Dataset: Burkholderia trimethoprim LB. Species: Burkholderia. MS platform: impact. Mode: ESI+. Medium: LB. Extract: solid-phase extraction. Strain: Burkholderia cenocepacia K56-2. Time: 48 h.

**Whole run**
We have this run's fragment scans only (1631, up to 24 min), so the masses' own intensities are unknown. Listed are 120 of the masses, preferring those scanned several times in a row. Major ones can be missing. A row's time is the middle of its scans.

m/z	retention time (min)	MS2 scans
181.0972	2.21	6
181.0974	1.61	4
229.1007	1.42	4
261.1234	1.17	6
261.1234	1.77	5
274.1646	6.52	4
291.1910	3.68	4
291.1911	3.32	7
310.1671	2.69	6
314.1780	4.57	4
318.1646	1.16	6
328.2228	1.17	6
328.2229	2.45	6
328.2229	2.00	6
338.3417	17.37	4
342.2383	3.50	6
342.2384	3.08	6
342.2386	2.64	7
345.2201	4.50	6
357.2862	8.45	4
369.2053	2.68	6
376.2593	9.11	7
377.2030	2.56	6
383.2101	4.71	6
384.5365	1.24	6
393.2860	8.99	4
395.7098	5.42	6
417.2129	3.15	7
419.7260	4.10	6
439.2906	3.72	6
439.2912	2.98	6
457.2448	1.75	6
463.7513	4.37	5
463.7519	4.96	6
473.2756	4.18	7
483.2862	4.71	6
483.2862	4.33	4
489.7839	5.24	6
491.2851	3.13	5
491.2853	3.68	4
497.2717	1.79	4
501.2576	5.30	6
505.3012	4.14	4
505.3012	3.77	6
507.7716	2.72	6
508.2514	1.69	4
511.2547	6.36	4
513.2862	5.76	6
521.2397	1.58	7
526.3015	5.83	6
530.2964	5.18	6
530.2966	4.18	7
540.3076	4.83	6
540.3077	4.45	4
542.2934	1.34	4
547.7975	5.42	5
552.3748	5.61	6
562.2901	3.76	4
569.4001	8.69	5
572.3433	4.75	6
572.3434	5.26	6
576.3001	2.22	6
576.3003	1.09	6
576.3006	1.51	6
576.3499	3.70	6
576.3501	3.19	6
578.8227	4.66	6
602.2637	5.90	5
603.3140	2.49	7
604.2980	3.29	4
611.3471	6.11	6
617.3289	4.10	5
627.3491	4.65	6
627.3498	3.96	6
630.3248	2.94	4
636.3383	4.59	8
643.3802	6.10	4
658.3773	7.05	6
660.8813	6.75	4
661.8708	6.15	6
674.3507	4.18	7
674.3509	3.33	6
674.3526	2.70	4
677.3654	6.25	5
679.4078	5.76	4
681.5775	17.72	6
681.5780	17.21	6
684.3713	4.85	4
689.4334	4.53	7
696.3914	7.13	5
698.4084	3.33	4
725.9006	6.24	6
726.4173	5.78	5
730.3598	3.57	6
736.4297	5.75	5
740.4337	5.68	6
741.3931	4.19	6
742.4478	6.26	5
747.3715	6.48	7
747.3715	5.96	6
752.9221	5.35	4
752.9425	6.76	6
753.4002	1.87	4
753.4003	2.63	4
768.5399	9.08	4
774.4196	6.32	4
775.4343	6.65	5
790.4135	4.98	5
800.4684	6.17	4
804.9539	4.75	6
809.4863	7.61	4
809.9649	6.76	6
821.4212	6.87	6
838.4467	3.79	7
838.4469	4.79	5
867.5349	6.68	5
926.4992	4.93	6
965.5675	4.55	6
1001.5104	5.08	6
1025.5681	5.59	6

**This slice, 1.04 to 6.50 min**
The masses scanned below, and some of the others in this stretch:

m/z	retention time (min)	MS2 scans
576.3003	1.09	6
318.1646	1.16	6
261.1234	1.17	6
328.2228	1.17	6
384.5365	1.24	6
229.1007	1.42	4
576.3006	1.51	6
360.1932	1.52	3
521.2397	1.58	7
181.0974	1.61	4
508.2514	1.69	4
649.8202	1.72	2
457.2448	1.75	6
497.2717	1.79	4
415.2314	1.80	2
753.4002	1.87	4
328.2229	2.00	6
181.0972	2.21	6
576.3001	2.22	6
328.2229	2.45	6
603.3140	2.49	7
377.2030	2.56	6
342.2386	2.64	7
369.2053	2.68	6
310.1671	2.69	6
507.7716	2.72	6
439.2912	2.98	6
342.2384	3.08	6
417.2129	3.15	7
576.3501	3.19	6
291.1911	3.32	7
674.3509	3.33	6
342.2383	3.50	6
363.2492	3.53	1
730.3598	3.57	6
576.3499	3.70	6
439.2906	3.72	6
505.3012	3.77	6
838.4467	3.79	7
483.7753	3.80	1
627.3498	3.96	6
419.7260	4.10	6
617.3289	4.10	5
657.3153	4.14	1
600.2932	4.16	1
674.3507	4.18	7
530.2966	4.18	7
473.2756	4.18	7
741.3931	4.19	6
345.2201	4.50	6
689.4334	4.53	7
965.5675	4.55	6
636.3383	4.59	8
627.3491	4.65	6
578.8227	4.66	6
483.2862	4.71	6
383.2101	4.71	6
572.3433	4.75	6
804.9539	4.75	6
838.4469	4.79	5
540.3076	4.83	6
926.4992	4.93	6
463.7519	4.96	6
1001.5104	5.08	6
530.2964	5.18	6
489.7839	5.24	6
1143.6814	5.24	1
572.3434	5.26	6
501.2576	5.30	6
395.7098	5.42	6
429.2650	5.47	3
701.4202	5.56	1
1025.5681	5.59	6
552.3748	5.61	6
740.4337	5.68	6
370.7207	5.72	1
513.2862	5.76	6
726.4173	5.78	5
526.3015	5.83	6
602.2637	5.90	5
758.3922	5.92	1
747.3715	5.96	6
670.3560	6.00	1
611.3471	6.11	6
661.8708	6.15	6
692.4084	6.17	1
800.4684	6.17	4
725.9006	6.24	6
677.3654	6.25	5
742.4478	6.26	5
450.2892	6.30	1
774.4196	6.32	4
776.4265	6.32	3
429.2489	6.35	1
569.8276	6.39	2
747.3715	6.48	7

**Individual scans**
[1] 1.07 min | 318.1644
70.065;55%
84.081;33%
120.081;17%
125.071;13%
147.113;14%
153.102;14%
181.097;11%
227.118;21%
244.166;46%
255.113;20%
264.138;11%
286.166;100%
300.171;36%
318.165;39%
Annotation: By mass alone: 153.102 C8H13N2O+, 147.113 C6H15N2O2+, 125.071 C6H9N2O+, 84.081 C5H10N+, 70.065 C4H8N+. Commonly read as 84.081 (lysine or pipecolate immonium), 70.065 (proline immonium), though other structures fit.

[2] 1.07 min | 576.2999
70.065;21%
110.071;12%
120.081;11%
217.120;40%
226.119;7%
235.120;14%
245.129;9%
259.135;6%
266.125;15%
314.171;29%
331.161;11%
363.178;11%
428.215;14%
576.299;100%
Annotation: Ion formula probably C23H42N7O10+. This spectrum alone may not be enough to confirm it.
Peak assignments:
70.065 = C4H8N+
110.071 = C5H8N3+
217.120 = C10H13N6+
235.120 = C13H17NO3+•
245.129 = C14H17N2O2+
266.125 = C11H16N5O3+
331.161 = C13H23N4O6+
576.299 = C23H42N7O10+ (precursor)

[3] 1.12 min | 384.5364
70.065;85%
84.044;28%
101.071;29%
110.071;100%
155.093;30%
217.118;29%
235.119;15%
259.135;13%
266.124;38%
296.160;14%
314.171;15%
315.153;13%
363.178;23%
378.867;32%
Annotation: By mass alone: 110.071 C5H8N3+, 101.071 C4H9N2O+, 84.044 C4H6NO+, 70.065 C4H8N+. Commonly read as 110.071 (histidine immonium), 84.044 (glutamate or glutamine fragment), 70.065 (proline immonium), though other structures fit.

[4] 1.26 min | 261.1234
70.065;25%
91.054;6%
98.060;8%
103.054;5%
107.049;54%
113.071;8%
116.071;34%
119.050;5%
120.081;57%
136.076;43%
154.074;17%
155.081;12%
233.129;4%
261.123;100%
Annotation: [M+H]+ of C14H16N2O3; probably cyclo(tyrosyl-prolyl), O=C1NC(Cc2ccc(O)cc2)C(=O)N2CCCC12 or a near isomer.
Peak assignments:
70.065 = C4H8N+
91.054 = C7H7+
98.060 = C5H8NO+
103.054 = C8H7+
107.049 = C7H7O+
113.071 = C5H9N2O+
116.071 = C5H10NO2+
119.050 = C8H7O+
136.076 = C8H10NO+
154.074 = C7H10N2O2+•
155.081 = C7H11N2O2+
233.129 = C13H17N2O2+ (CO lost)

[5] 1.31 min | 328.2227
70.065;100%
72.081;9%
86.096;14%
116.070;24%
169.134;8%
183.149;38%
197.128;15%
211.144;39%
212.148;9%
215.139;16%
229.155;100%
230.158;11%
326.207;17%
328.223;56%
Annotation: Tentatively Diprotin B, CC(C)CC(NC(=O)C1CCCN1C(=O)C(N)C(C)C)C(=O)O or a related isomer (C16H29N3O4, [M+H]+).
Peak assignments:
70.065 = C4H8N+
72.081 = C4H10N+
86.096 = C5H12N+
116.070 = C5H10NO2+
169.134 = C9H17N2O+
197.128 = C10H17N2O2+
211.144 = C11H19N2O2+
215.139 = C10H19N2O3+
328.223 = C16H30N3O4+ (precursor)
Structure candidates for C16H29N3O4 [M+H]+, most likely first:
Diprotin B, CC(C)CC(NC(=O)C1CCCN1C(=O)C(N)C(C)C)C(=O)O 30%
CCC(C)C(NC(=O)C1CCCN1C(=O)C(N)C(C)C)C(=O)O 11%
not listed 59%

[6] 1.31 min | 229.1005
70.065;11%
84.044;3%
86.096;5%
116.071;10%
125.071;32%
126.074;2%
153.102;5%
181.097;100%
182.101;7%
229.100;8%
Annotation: Tentatively cyclo(methionylpropyl), CSCCC1NC(=O)C2CCCN2C1=O or a related isomer (C10H16N2O2S, [M+H]+).
Peak assignments:
70.065 = C4H8N+
86.096 = C5H12N+
116.071 = C5H10NO2+
125.071 = C6H9N2O+
153.102 = C8H13N2O+ (C2H4OS lost)
181.097 = C9H13N2O2+ (CH4S lost)
229.100 = C10H17N2O2S+ (precursor)

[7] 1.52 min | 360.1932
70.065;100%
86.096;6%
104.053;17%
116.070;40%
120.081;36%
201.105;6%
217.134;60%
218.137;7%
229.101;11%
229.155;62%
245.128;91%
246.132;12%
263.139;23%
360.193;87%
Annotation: Ion C16H30N3O4S+, likely [M+H]+ of C16H29N3O4S; structure open.
Peak assignments:
70.065 = C4H8N+
86.096 = C5H12N+
104.053 = C4H10NS+
116.070 = C5H10NO2+
201.105 = C9H17N2OS+
217.134 = C13H17N2O+
229.101 = C10H17N2O2S+
245.128 = C14H17N2O2+
263.139 = C14H19N2O3+
360.193 = C16H30N3O4S+ (precursor)
Structure candidates for C16H29N3O4S [M+H]+, most likely first:
Met-Pro-Ile, CCC(C)C(NC(=O)C1CCCN1C(=O)C(N)CCSC)C(=O)O 19%
Met-Pro-Leu, CSCCC(N)C(=O)N1CCCC1C(=O)NC(CC(C)C)C(=O)O 8%
Met-Ile-Pro, CCC(C)C(NC(=O)C(N)CCSC)C(=O)N1CCCC1C(=O)O 7%
Met-Leu-Pro, CSCCC(N)C(=O)NC(CC(C)C)C(=O)N1CCCC1C(=O)O 3%
not listed 63%

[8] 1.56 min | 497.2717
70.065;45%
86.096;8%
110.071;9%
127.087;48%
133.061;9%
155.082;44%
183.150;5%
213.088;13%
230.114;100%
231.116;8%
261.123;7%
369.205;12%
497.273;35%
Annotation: Tentatively CCC(C)C(NC(=O)C1CCCN1C(=O)CN)C(=O)N1CCCC1C(=O)NC(CC(N)=O)C(=O)O or a related isomer (C22H36N6O7, [M+H]+).
Peak assignments:
70.065 = C4H8N+
86.096 = C5H12N+
110.071 = C5H8N3+
127.087 = C6H11N2O+
133.061 = C4H9N2O3+
155.082 = C7H11N2O2+
213.088 = C10H9N6+
230.114 = C9H16N3O4+
261.123 = C14H17N2O3+
369.205 = C21H27N3O3+•
497.273 = C22H37N6O7+ (precursor)
Structure candidates for C22H36N6O7 [M+H]+, most likely first:
CCC(C)C(NC(=O)C1CCCN1C(=O)CN)C(=O)N1CCCC1C(=O)NC(CC(N)=O)C(=O)O 20%
CC(C)CC(NC(=O)C1CCCN1C(=O)CN)C(=O)N1CCCC1C(=O)NC(CC(N)=O)C(=O)O (in silico) 6%
not listed 74%

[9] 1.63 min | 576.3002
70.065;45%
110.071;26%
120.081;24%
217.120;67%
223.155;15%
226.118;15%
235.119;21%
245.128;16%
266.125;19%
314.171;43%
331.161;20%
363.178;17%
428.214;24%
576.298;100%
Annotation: By mass alone: 110.071 C5H8N3+, 70.065 C4H8N+. Commonly read as 110.071 (histidine immonium), 70.065 (proline immonium), though other structures fit.

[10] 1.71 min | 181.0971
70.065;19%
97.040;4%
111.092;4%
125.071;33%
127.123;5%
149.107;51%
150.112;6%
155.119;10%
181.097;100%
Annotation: Ion formula C9H13N2O2+; adduct and structure open. Possibly formed in the source.

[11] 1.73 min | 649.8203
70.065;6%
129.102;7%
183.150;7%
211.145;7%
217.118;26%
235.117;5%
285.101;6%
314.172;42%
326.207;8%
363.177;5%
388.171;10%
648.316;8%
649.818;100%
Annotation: By mass alone: 129.102 C6H13N2O+, 70.065 C4H8N+.

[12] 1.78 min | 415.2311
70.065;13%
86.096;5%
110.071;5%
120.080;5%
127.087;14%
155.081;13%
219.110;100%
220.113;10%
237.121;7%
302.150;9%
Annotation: Ion formula probably C20H32N4NaO4+.
Peak assignments:
70.065 = C4H8N+
86.096 = C5H12N+
110.071 = C5H8N3+
127.087 = C6H11N2O+
155.081 = C7H11N2O2+
219.110 = C10H16N2NaO2+
237.121 = C10H18N2NaO3+

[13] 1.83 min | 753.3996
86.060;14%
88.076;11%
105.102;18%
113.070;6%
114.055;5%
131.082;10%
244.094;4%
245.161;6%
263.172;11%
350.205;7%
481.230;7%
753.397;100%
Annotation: By mass alone: 114.055 C5H8NO2+, 113.070 C5H9N2O+, 105.102 C4H13N2O+, 88.076 C4H10NO+, 86.060 C4H8NO+.

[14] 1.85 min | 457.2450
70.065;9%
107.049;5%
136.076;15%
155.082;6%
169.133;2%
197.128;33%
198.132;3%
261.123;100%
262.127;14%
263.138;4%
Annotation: Tentatively Mabetailiamide, CC(C)C1NC(=O)C2CCCN2C(=O)C(Cc2ccc(O)cc2)NC(=O)C2CCCN2C1=O or a related isomer (C24H32N4O5, [M+H]+).
Peak assignments:
70.065 = C4H8N+
107.049 = C7H7O+
136.076 = C8H10NO+
155.082 = C7H11N2O2+
197.128 = C10H17N2O2+
261.123 = C14H17N2O3+
263.138 = C14H19N2O3+

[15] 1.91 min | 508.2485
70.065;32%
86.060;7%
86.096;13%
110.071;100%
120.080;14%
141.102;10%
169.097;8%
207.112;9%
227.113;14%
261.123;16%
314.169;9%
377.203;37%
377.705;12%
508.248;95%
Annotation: Ion C22H34N7O7+, likely [M+H]+ of C22H33N7O7; structure open. A better scan would help confirm this.
Peak assignments:
70.065 = C4H8N+
86.060 = C4H8NO+
86.096 = C5H12N+
110.071 = C5H8N3+
141.102 = C7H13N2O+
169.097 = C8H13N2O2+
207.112 = C11H15N2O2+
261.123 = C14H17N2O3+
377.203 = C15H29N4O7+
508.248 = C22H34N7O7+ (precursor)
Structure candidates for C22H33N7O7 [M+H]+, most likely first:
CCC(C)C(NC(=O)CNC(=O)C1CCC(=O)N1)C(=O)NC(Cc1cnc[nH]1)C(=O)NC(C)C(=O)O (in silico) 15%
not listed 85%

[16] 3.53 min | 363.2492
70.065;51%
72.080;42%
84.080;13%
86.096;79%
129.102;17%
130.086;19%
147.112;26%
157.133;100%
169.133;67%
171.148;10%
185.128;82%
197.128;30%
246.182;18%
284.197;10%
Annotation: By mass alone: 169.133 C9H17N2O+, 157.133 C8H17N2O+, 147.112 C6H15N2O2+, 130.086 C6H12NO2+, 86.096 C5H12N+, 84.080 C5H10N+, 72.080 C4H10N+, 70.065 C4H8N+. Commonly read as 86.096 (leucine or isoleucine immonium), 70.065 (proline immonium), though other structures fit. Candidate ion formulas, none certain: C17H35N2O6+, score 0.28.

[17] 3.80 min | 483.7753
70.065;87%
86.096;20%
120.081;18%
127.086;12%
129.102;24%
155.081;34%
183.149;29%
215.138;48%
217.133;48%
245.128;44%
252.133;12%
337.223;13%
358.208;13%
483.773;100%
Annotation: By mass alone: 86.096 C5H12N+, 70.065 C4H8N+. Commonly read as 86.096 (leucine or isoleucine immonium), 70.065 (proline immonium), though other structures fit.

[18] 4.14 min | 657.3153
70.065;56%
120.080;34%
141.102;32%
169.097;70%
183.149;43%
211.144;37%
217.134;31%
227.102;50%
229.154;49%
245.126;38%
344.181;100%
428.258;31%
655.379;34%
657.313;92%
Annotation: By mass alone: 169.097 C8H13N2O2+, 70.065 C4H8N+. Commonly read as 70.065 (proline immonium), though other structures fit.

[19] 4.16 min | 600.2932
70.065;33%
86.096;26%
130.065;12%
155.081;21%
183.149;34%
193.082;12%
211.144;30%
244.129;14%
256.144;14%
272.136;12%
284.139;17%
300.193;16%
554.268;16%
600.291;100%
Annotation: By mass alone: 155.081 C7H11N2O2+, 130.065 C9H8N+, 86.096 C5H12N+, 70.065 C4H8N+. Commonly read as 130.065 (indole methylene), 86.096 (leucine or isoleucine immonium), 70.065 (proline immonium), though other structures fit.

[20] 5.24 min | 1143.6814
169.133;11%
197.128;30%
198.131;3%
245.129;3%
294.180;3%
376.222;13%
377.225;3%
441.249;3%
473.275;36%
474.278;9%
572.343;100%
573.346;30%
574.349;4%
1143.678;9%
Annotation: Ion formula C60H91N10O12+; adduct and structure open. Much of the strong signal is not assigned to this ion.

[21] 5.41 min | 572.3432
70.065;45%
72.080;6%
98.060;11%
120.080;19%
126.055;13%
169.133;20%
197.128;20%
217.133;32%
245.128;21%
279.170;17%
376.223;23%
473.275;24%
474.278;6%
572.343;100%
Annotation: Tentatively CC(C)CC(NC(=O)C(Cc1ccccc1)NC(=O)C1CCCN1C(=O)C1CCCN1C(=O)C(N)C(C)C)C(=O)O or a related isomer (C30H45N5O6, [M+H]+).
Peak assignments:
70.065 = C4H8N+
72.080 = C4H10N+
98.060 = C5H8NO+
126.055 = C6H8NO2+
169.133 = C9H17N2O+
197.128 = C10H17N2O2+
217.133 = C13H17N2O+
245.128 = C14H17N2O2+
279.170 = C15H23N2O3+
376.223 = C20H30N3O4+
473.275 = C25H37N4O5+ (C5H9NO lost)
572.343 = C30H46N5O6+ (precursor)

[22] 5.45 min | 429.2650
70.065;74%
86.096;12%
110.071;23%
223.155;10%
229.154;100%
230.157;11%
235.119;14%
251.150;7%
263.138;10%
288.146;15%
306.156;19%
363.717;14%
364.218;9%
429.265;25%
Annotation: By mass alone: 86.096 C5H12N+, 70.065 C4H8N+. Commonly read as 70.065 (proline immonium), though other structures fit.

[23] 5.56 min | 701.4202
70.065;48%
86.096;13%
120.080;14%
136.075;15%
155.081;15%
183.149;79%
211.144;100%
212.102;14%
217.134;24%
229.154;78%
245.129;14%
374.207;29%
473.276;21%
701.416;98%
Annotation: By mass alone: 86.096 C5H12N+, 70.065 C4H8N+. Commonly read as 70.065 (proline immonium), though other structures fit.

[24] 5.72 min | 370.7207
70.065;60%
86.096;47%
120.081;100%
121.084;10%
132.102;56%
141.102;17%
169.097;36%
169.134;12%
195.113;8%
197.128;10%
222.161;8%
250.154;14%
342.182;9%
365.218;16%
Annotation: By mass alone: 169.134 C9H17N2O+, 141.102 C7H13N2O+, 132.102 C6H14NO2+, 86.096 C5H12N+, 70.065 C4H8N+. Commonly read as 86.096 (leucine or isoleucine immonium), 70.065 (proline immonium), though other structures fit.

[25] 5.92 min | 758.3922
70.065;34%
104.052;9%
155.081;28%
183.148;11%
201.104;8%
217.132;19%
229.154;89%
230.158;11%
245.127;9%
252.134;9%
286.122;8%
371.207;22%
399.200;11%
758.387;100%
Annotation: By mass alone: 155.081 C7H11N2O2+, 70.065 C4H8N+. Commonly read as 70.065 (proline immonium), though other structures fit.

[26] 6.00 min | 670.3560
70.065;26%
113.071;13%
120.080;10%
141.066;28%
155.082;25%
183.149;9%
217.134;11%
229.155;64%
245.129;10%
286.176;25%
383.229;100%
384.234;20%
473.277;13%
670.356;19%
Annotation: Ion formula probably C33H48N7O8+.
Peak assignments:
70.065 = C4H8N+
113.071 = C5H9N2O+
141.066 = C6H9N2O2+
155.082 = C7H11N2O2+
217.134 = C13H17N2O+
245.129 = C14H17N2O2+
670.356 = C33H48N7O8+ (precursor)

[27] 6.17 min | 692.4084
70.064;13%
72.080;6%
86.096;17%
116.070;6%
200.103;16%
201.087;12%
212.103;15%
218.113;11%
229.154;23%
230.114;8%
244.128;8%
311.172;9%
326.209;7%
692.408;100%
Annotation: By mass alone: 116.070 C5H10NO2+, 86.096 C5H12N+, 72.080 C4H10N+, 70.064 C4H8N+. Commonly read as 86.096 (leucine or isoleucine immonium), 70.064 (proline immonium), though other structures fit. Candidate ion formulas, none certain: C34H59N3NaO10+, score 0.08.

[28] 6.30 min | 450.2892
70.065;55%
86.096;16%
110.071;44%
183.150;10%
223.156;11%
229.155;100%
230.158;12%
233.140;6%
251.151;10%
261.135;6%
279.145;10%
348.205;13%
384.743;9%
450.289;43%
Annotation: By mass alone: 86.096 C5H12N+, 70.065 C4H8N+. Commonly read as 86.096 (leucine or isoleucine immonium), 70.065 (proline immonium), though other structures fit.

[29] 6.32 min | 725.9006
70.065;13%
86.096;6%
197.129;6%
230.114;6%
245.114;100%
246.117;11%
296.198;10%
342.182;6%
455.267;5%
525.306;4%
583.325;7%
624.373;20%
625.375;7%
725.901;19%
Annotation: By mass alone: 86.096 C5H12N+, 70.065 C4H8N+.

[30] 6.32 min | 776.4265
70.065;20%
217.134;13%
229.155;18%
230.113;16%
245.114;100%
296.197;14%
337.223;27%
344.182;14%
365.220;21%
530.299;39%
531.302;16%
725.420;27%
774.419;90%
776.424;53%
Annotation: By mass alone: 70.065 C4H8N+. Commonly read as 70.065 (proline immonium), though other structures fit.

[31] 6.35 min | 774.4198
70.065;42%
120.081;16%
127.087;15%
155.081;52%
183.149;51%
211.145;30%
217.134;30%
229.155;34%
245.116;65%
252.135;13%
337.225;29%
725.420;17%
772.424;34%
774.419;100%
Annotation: By mass alone: 155.081 C7H11N2O2+, 127.087 C6H11N2O+, 70.065 C4H8N+. Commonly read as 70.065 (proline immonium), though other structures fit.

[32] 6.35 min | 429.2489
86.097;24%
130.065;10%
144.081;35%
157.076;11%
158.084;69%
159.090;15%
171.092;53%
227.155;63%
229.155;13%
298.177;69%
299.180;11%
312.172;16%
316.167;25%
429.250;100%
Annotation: Ion C23H33N4O4+, likely [M+H]+ of C23H32N4O4; structure open.
Peak assignments:
86.097 = C5H12N+
130.065 = C9H8N+
144.081 = C10H10N+
157.076 = C10H9N2+
158.084 = C10H10N2+•
171.092 = C11H11N2+
227.155 = C15H19N2+
298.177 = C14H24N3O4+
312.172 = C20H24O3+•
429.250 = C23H33N4O4+ (precursor)

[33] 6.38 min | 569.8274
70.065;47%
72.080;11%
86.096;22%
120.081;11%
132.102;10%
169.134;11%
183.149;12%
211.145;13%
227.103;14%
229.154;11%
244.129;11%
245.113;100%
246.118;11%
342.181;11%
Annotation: By mass alone: 132.102 C6H14NO2+, 86.096 C5H12N+, 72.080 C4H10N+, 70.065 C4H8N+. Commonly read as 86.096 (leucine or isoleucine immonium), 70.065 (proline immonium), though other structures fit.

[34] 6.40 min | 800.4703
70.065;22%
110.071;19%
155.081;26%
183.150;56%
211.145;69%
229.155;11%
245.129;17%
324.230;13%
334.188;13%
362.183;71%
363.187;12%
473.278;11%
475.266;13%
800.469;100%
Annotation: By mass alone: 155.081 C7H11N2O2+, 70.065 C4H8N+. Commonly read as 70.065 (proline immonium), though other structures fit.

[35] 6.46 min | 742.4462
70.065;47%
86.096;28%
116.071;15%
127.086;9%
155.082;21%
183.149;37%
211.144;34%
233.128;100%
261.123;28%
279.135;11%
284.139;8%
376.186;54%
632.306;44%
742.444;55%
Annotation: By mass alone: 127.086 C6H11N2O+, 116.071 C5H10NO2+, 86.096 C5H12N+, 70.065 C4H8N+. Commonly read as 86.096 (leucine or isoleucine immonium), 70.065 (proline immonium), though other structures fit.

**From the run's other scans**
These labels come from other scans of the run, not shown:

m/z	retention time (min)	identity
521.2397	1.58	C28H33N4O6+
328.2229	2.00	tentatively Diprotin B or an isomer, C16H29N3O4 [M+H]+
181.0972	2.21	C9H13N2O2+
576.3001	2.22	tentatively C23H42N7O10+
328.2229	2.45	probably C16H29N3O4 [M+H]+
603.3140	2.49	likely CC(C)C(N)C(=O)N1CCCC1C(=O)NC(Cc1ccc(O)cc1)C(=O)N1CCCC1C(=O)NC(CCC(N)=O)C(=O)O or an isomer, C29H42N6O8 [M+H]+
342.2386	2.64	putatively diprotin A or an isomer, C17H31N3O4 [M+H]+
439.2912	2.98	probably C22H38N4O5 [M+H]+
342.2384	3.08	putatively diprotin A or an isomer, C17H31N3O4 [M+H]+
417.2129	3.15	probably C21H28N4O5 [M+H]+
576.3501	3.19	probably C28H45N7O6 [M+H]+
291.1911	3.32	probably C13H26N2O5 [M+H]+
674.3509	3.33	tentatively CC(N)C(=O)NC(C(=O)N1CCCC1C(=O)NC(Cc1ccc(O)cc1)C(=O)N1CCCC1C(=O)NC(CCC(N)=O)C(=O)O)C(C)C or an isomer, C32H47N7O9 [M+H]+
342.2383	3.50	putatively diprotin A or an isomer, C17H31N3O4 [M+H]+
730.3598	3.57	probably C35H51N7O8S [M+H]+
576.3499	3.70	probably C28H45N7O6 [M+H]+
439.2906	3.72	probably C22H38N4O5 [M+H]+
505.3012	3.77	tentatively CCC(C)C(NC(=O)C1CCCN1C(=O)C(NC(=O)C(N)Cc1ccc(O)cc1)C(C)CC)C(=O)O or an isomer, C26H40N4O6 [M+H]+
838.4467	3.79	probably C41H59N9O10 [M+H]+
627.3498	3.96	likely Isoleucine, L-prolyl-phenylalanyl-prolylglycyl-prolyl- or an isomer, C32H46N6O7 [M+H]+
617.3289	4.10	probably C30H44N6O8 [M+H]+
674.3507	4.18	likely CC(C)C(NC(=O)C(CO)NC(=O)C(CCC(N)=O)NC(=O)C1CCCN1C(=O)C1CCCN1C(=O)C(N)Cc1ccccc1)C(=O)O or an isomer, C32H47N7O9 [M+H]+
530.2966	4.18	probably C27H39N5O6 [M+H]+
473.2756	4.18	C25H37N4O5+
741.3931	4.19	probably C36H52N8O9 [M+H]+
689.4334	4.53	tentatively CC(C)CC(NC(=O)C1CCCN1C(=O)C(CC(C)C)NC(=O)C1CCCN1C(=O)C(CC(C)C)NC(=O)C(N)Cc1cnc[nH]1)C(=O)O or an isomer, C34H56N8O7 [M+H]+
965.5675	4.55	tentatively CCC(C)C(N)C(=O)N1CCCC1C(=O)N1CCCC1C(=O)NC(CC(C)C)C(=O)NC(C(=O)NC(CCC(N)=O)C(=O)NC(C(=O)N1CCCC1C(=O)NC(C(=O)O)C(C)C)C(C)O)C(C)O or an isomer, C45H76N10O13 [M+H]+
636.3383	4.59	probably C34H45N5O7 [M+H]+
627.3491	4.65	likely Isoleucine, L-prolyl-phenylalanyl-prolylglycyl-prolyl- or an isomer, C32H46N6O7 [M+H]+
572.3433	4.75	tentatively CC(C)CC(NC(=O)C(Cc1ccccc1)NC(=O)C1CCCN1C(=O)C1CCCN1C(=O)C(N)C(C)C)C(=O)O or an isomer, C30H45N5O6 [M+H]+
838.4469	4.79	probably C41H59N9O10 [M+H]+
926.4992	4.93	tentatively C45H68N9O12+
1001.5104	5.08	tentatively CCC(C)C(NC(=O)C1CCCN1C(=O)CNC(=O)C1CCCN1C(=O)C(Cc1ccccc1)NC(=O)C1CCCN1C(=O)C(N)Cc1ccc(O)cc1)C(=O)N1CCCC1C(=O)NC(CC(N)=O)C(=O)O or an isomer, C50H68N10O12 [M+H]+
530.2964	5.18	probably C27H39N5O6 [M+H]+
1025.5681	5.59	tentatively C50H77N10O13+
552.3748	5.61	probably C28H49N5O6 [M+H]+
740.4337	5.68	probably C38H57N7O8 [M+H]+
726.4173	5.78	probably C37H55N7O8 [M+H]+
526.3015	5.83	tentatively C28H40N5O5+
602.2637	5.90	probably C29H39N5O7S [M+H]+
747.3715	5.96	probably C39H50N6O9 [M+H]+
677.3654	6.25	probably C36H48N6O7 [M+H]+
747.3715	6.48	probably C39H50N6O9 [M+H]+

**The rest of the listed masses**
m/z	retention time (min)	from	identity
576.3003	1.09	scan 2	tentatively C23H42N7O10+
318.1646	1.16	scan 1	not assigned
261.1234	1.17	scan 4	likely cyclo(tyrosyl-prolyl) or an isomer, C14H16N2O3 [M+H]+
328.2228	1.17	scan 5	tentatively Diprotin B or an isomer, C16H29N3O4 [M+H]+
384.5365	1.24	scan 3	not assigned
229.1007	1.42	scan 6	tentatively cyclo(methionylpropyl) or an isomer, C10H16N2O2S [M+H]+
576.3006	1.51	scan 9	not assigned
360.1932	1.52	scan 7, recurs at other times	probably C16H29N3O4S [M+H]+ (perhaps background, or a peak's tail)
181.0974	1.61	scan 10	probably C9H13N2O2+
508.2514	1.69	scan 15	probably C22H33N7O7 [M+H]+
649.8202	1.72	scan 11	not assigned
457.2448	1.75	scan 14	tentatively Mabetailiamide or an isomer, C24H32N4O5 [M+H]+
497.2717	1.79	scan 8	tentatively CCC(C)C(NC(=O)C1CCCN1C(=O)CN)C(=O)N1CCCC1C(=O)NC(CC(N)=O)C(=O)O or an isomer, C22H36N6O7 [M+H]+
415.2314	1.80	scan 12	tentatively C20H32N4NaO4+
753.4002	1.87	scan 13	not assigned
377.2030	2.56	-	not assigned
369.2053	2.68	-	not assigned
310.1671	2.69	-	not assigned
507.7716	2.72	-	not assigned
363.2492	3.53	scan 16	not assigned
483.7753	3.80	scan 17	not assigned
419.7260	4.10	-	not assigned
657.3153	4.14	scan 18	not assigned
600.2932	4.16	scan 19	not assigned
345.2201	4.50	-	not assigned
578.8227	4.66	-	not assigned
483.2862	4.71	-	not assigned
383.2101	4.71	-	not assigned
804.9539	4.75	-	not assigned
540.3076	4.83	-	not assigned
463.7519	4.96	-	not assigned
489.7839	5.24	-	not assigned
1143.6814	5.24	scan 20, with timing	probably [2M+H]+ of the molecule that gives 572.3434 (C30H45N5O6)
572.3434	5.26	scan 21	tentatively CC(C)CC(NC(=O)C(Cc1ccccc1)NC(=O)C1CCCN1C(=O)C1CCCN1C(=O)C(N)C(C)C)C(=O)O or an isomer, C30H45N5O6 [M+H]+
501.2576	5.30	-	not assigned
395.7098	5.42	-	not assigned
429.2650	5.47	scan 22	not assigned
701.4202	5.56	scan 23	not assigned
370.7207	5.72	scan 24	not assigned
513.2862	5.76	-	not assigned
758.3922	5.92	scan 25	not assigned
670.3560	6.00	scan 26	tentatively C33H48N7O8+
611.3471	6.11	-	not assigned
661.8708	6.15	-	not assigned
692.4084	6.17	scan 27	not assigned
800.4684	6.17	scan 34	not assigned
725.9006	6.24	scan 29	not assigned
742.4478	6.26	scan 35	not assigned
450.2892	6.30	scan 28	not assigned
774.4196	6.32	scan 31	not assigned
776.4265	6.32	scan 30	not assigned
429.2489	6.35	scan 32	probably C23H32N4O4 [M+H]+
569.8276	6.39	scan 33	not assigned

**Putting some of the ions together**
- At 5.26 min, 2 masses probably come from one molecule, tentatively CC(C)CC(NC(=O)C(Cc1ccccc1)NC(=O)C1CCCN1C(=O)C1CCCN1C(=O)C(N)C(C)C)C(=O)O or an isomer (C30H45N5O6): 572.3434 [M+H]+ and 1143.6814 [2M+H]+.